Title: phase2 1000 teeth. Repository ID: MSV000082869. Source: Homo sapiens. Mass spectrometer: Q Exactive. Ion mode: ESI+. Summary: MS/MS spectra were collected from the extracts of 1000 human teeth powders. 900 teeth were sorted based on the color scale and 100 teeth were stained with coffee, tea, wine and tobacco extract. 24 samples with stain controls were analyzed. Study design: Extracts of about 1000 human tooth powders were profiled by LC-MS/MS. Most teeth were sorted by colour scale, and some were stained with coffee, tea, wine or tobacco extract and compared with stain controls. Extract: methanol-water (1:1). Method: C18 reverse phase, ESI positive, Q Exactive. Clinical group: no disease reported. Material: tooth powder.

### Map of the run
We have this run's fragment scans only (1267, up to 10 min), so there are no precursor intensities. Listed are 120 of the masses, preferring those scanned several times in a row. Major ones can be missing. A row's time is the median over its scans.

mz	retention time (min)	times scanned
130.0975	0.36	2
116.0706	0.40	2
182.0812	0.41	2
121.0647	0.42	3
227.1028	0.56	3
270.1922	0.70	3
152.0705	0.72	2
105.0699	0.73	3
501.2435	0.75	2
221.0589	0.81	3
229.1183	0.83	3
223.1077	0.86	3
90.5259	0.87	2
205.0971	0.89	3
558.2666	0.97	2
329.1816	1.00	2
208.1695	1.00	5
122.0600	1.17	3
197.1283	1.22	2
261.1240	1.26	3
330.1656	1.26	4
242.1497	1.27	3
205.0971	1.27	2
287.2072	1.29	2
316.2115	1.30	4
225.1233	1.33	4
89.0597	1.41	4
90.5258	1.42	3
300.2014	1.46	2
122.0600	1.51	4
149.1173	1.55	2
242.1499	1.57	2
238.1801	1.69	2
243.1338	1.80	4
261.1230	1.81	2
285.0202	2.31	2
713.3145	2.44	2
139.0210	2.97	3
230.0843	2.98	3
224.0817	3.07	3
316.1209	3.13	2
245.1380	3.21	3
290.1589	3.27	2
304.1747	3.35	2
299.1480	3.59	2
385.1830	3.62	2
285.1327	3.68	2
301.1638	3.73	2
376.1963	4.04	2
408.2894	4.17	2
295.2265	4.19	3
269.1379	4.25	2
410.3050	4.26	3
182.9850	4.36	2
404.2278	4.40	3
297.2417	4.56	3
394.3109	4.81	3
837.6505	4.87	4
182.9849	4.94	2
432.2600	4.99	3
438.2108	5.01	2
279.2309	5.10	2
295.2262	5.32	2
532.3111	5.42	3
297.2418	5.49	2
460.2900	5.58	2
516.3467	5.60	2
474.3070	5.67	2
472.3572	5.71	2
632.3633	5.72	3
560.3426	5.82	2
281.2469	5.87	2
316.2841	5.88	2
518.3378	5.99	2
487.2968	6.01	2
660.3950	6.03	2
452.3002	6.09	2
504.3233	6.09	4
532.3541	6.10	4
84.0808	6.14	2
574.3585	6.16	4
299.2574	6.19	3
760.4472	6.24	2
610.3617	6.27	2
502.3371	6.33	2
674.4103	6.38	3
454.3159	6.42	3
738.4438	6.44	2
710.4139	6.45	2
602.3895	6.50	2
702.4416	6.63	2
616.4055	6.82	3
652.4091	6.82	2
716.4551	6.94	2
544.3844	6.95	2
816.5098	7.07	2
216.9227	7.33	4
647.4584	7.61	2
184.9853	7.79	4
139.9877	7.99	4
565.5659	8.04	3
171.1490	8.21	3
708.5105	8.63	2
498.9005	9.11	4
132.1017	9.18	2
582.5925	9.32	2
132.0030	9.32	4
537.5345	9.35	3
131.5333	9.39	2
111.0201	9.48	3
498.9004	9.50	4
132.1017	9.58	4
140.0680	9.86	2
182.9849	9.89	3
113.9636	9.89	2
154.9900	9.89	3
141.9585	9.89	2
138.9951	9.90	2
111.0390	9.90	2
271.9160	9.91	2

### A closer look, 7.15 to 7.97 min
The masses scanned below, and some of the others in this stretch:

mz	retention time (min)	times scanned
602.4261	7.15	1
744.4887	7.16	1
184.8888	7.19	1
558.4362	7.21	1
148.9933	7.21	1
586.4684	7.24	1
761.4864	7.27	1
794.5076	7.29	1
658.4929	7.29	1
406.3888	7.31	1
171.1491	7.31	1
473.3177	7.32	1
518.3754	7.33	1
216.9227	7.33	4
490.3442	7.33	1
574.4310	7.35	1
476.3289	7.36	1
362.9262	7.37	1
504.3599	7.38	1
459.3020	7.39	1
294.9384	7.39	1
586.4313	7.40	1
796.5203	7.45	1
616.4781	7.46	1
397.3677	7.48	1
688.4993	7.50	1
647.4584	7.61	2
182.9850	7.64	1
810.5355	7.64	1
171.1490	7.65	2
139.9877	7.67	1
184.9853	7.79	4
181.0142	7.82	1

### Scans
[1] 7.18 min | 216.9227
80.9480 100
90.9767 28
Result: Likely salt cluster ion: C2H2O4ClNa4+. Estimated probability 0.97.

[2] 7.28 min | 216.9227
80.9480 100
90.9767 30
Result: Likely salt cluster ion: C2H2O4ClNa4+. Estimated probability 0.97.

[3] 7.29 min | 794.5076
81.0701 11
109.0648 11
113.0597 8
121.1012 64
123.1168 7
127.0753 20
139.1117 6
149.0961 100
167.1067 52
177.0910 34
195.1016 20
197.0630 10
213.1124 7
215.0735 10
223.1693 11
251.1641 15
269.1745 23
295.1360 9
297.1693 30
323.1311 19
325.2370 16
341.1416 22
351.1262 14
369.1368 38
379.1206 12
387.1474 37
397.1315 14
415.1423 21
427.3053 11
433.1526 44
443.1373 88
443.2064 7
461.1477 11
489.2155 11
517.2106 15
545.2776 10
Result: Low-mass fragments fit 149.0961 C10H13O+, 139.1117 C9H15O+, 127.0753 C7H11O2+, 123.1168 C9H15+, 121.1012 C9H13+, 113.0597 C6H9O2+, 109.0648 C7H9O+, 81.0701 C6H9+. No confident formula. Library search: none.

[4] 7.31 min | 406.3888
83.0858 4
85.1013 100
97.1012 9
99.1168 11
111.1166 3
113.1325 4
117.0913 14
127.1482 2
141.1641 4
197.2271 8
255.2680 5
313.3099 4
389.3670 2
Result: C23H52NO4+; most likely C23H48O4 as [M+NH4]+. No structure assigned. Estimated probability 0.96.
Possible structures for C23H48O4 [M+NH4]+ (probability):
- 0.23 CCCCCCCCCCCCCCOCC(C)OCC(C)OCC(C)O
- 0.03 2-[2-(2-tetradecoxypropoxy)propoxy]propan-1-ol, CCCCCCCCCCCCCCOC(C)COC(C)COC(C)CO
- 0.74 something else
Peak assignments:
- 313.3099 = C20H41O2+
- 197.2271 = C14H29+
- 117.0913 = C6H13O2+
- 113.1325 = C8H17+
- 99.1168 = C7H15+
- 97.1012 = C7H13+
- 85.1013 = C6H13+
- 83.0858 = C6H11+

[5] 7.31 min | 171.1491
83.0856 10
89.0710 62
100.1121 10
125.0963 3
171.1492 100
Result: C9H19N2O+; most likely C9H18N2O as [M+H]+. No structure assigned. Estimated probability 0.97.
Possible structures for C9H18N2O [M+H]+ (probability):
- 0.24 1-Cyclohexyl-3-ethylurea, CCNC(=O)NC1CCCCC1
- 0.07 2-amino-N-cyclohexylpropanamide, CC(N)C(=O)NC1CCCCC1
- 0.69 something else
Peak assignments:
- 171.1492 = C9H19N2O+ precursor
- 125.0963 = C8H13O+ (CH6N2 lost)
- 100.1121 = C6H14N+ (C3H5NO lost)
- 89.0710 = C3H9N2O+ (C6H10 lost)
- 83.0856 = C6H11+ (C3H8N2O lost)

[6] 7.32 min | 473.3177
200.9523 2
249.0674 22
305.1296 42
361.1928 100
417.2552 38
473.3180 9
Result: C29H46O3P+; most likely C29H45O3P as [M+H]+. No structure assigned. Estimated probability 0.92.
Possible structures for C29H45O3P [M+H]+ (probability):
- 0.25 CC(C)(C)c1ccc(OP(C)(=O)Oc2ccc(C(C)(C)C)cc2C(C)(C)C)c(C(C)(C)C)c1
- 0.14 bis(2,4-ditert-butylphenyl) methyl phosphite, COP(Oc1ccc(C(C)(C)C)cc1C(C)(C)C)Oc1ccc(C(C)(C)C)cc1C(C)(C)C
- 0.11 Cc1cc(C(C)(C)C)c(OP(O)Oc2ccc(C(C)(C)C)cc2C(C)(C)C)c(C(C)(C)C)c1
- 0.50 something else
Peak assignments:
- 473.3180 = C29H46O3P+ precursor
- 417.2552 = C25H38O3P+ (C4H8 lost)
- 361.1928 = C21H30O3P+ (C8H16 lost)
- 305.1296 = C17H22O3P+ (C12H24 lost)
- 249.0674 = C13H14O3P+

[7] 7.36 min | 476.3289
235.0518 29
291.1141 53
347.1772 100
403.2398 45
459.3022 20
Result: [M+NH4]+ of C28H43O3P; best candidate, uncertain: bis(2,4-ditert-butylphenyl) hydrogen phosphite, CC(C)(C)c1ccc(OP(O)Oc2ccc(C(C)(C)C)cc2C(C)(C)C)c(C(C)(C)C)c1. Estimated probability 0.57. Likely class: Benzene and substituted derivatives.
Possible structures for C28H43O3P [M+NH4]+ (probability):
- 0.57 bis(2,4-ditert-butylphenyl) hydrogen phosphite, CC(C)(C)c1ccc(OP(O)Oc2ccc(C(C)(C)C)cc2C(C)(C)C)c(C(C)(C)C)c1
- 0.43 something else
Peak assignments:
- 459.3022 = C28H44O3P+ (NH3 lost)
- 403.2398 = C24H36O3P+ (C4H11N lost)
- 347.1772 = C20H28O3P+ (C8H19N lost)
- 291.1141 = C16H20O3P+ (C12H27N lost)
- 235.0518 = C12H12O3P+

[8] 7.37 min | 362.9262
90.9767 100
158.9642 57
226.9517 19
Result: Likely salt cluster ion. Estimated probability 0.80.

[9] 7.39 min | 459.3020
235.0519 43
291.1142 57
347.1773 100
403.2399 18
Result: Appears at about the same time as scan 7, and the two masses fit one molecule, C28H43O3P, as [M+NH4]+ there and [M+H]+ here. The ion is then C28H44O3P+.
Possible structures for C28H43O3P [M+H]+ (probability):
- 0.49 bis(2,4-ditert-butylphenyl) hydrogen phosphite, CC(C)(C)c1ccc(OP(O)Oc2ccc(C(C)(C)C)cc2C(C)(C)C)c(C(C)(C)C)c1
- 0.03 bis(3,5-ditert-butylphenyl) hydrogen phosphite, CC(C)(C)c1cc(OP(O)Oc2cc(C(C)(C)C)cc(C(C)(C)C)c2)cc(C(C)(C)C)c1
- 0.03 bis(3,4-ditert-butylphenyl) hydrogen phosphite, CC(C)(C)c1ccc(OP(O)Oc2ccc(C(C)(C)C)c(C(C)(C)C)c2)cc1C(C)(C)C
- 0.45 something else
Peak assignments:
- 403.2399 = C24H36O3P+ (C4H8 lost)
- 347.1773 = C20H28O3P+ (C8H16 lost)
- 291.1142 = C16H20O3P+ (C12H24 lost)
- 235.0519 = C12H12O3P+

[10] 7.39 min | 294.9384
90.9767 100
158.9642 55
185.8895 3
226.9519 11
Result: Likely salt cluster ion. Estimated probability 0.80.

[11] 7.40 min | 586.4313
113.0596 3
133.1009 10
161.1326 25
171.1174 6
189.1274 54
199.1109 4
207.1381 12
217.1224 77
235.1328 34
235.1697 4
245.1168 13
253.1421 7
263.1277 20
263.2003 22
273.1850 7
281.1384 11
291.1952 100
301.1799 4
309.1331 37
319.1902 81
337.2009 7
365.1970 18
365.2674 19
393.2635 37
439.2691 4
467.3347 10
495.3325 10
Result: Formula candidates: C32H60NO8+, score 0.65. If C32H60NO8+: fragments: 467.3347 C27H47O6+, 365.2674 C22H37O4+, 319.1902 C19H27O4+, 309.1331 C16H21O6+, 291.1952 C18H27O3+, 281.1384 C15H21O5+, 273.1850 C18H25O2+, 263.2003 C17H27O2+, 263.1277 C15H19O4+, 245.1168 C15H17O3+, 235.1328 C14H19O3+, 217.1224 C14H17O2+, 207.1381 C13H19O2+, 189.1274 C13H17O+, 171.1174 C13H15+, 161.1326 C12H17+, 133.1009 C10H13+. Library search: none.

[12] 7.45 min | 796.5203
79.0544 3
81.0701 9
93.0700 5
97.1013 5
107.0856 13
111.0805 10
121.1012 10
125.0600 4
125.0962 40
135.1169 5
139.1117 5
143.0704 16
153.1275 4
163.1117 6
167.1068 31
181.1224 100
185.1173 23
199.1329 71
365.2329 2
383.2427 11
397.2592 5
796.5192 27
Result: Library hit: Trinactin; C43H70O12; [M+NH4]+; O1C2CCC1C(C)C(=O)OC(CC)CC1CCC(O1)C(C)C(=O)OC(C)CC1CCC(O1)C(C)C(=O)OC(CC)CC1CCC(O1)C(C)C(=O)OC(CC)C2.
Peak assignments:
- 796.5192 = C43H74NO12+ precursor
- 397.2592 = C22H37O6+
- 383.2427 = C21H35O6+
- 365.2329 = C21H33O5+
- 199.1329 = C11H19O3+
- 185.1173 = C10H17O3+
- 181.1224 = C11H17O2+
- 167.1068 = C10H15O2+
- 163.1117 = C11H15O+
- 153.1275 = C10H17O+
- 143.0704 = C7H11O3+
- 135.1169 = C10H15+
- 125.0962 = C8H13O+
- 121.1012 = C9H13+
- 111.0805 = C7H11O+
- 107.0856 = C8H11+
- 93.0700 = C7H9+
- 81.0701 = C6H9+

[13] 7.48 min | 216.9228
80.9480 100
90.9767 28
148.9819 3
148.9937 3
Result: Likely salt cluster ion: C2H2O4ClNa4+. Estimated probability 0.97.

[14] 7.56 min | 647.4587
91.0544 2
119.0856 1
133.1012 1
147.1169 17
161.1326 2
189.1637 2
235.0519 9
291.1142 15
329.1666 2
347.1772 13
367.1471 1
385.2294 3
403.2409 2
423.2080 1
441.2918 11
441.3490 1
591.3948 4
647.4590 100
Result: [M+H]+ of C42H63O3P; best candidate, uncertain: Irgafos 168, CC(C)(C)c1ccc(OP(Oc2ccc(C(C)(C)C)cc2C(C)(C)C)Oc2ccc(C(C)(C)C)cc2C(C)(C)C)c(C(C)(C)C)c1. Estimated probability 0.62.
Possible structures for C42H63O3P [M+H]+ (probability):
- 0.62 Irgafos 168, CC(C)(C)c1ccc(OP(Oc2ccc(C(C)(C)C)cc2C(C)(C)C)Oc2ccc(C(C)(C)C)cc2C(C)(C)C)c(C(C)(C)C)c1
- 0.04 tris(3,5-ditert-butylphenyl) phosphite, CC(C)(C)c1cc(OP(Oc2cc(C(C)(C)C)cc(C(C)(C)C)c2)Oc2cc(C(C)(C)C)cc(C(C)(C)C)c2)cc(C(C)(C)C)c1
- 0.34 something else
Peak assignments:
- 647.4590 = C42H64O3P+ precursor
- 591.3948 = C38H56O3P+ (C4H8 lost)
- 423.2080 = C26H32O3P+
- 403.2409 = C24H36O3P+
- 367.1471 = C22H24O3P+
- 347.1772 = C20H28O3P+
- 291.1142 = C16H20O3P+
- 235.0519 = C12H12O3P+
- 189.1637 = C14H21+
- 161.1326 = C12H17+
- 147.1169 = C11H15+
- 133.1012 = C10H13+
- 91.0544 = C7H7+

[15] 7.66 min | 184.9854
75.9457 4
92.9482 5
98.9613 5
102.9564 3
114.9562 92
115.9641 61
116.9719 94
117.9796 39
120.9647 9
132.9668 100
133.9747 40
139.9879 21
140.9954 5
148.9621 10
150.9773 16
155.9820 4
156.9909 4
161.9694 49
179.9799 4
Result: Likely inorganic or metal-containing ion. Estimated probability 0.80.

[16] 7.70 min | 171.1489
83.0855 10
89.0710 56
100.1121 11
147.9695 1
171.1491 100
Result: C9H19N2O+; most likely C9H18N2O as [M+H]+. No structure assigned. Estimated probability 0.98.
Possible structures for C9H18N2O [M+H]+ (probability):
- 0.24 1-Cyclohexyl-3-ethylurea, CCNC(=O)NC1CCCCC1
- 0.07 2-amino-N-cyclohexylpropanamide, CC(N)C(=O)NC1CCCCC1
- 0.69 something else
Peak assignments:
- 171.1491 = C9H19N2O+ precursor
- 100.1121 = C6H14N+ (C3H5NO lost)
- 89.0710 = C3H9N2O+ (C6H10 lost)
- 83.0855 = C6H11+ (C3H8N2O lost)

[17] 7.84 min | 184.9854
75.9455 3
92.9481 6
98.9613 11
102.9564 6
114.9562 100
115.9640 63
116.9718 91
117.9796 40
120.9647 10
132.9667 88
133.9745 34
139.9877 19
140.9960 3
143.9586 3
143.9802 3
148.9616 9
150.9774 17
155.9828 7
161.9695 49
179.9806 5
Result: Likely inorganic or metal-containing ion. Estimated probability 0.80.

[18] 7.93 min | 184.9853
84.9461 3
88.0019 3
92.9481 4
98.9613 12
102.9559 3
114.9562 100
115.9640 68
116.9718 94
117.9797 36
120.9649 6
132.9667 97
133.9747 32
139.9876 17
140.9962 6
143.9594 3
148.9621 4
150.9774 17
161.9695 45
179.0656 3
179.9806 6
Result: Likely inorganic or metal-containing ion. Estimated probability 0.80.

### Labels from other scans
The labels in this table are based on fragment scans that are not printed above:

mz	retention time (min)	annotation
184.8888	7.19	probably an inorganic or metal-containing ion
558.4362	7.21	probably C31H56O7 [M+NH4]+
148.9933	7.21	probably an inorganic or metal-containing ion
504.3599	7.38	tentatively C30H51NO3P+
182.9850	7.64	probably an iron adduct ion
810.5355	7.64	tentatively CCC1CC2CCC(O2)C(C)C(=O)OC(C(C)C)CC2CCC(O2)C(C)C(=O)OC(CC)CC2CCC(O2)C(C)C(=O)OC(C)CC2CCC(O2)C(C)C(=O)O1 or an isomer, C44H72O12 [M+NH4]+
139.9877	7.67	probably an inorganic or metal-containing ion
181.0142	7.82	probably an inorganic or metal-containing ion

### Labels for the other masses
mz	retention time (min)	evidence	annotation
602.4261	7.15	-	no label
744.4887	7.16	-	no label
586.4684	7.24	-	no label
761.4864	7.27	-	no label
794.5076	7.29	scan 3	no label
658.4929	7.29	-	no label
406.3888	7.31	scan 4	probably C23H48O4 [M+NH4]+
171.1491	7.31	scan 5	probably C9H18N2O [M+H]+
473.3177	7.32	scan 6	probably C29H45O3P [M+H]+
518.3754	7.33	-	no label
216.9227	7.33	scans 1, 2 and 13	probably a salt cluster ion
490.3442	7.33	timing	probably [M+NH4]+ of the molecule that gives 473.3177 (C29H45O3P)
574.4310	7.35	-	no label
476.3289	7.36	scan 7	tentatively bis(2,4-ditert-butylphenyl) hydrogen phosphite, C28H43O3P [M+NH4]+, usually a lab contaminant
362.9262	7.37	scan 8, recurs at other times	probably a salt cluster ion (perhaps background, or a peak's tail)
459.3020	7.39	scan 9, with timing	probably [M+H]+ of the molecule that gives 476.3289 (C28H43O3P), usually a lab contaminant
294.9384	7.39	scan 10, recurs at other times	probably a salt cluster ion (perhaps background, or a peak's tail)
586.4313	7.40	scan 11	no label
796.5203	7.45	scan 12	putatively Trinactin, C43H70O12 [M+NH4]+
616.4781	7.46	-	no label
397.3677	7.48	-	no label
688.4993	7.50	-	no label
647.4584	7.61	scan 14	tentatively Irgafos 168, C42H63O3P [M+H]+, usually a lab contaminant
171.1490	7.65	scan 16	probably C9H18N2O [M+H]+
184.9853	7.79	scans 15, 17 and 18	probably an inorganic or metal-containing ion

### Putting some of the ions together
- At 7.32 min, 2 masses probably come from one molecule, C29H45O3P: 473.3177 [M+H]+ and 490.3442 [M+NH4]+.
- At 7.36 min, 2 masses probably come from one molecule, tentatively bis(2,4-ditert-butylphenyl) hydrogen phosphite (C28H43O3P), usually a lab contaminant: 476.3289 [M+NH4]+ and 459.3020 [M+H]+.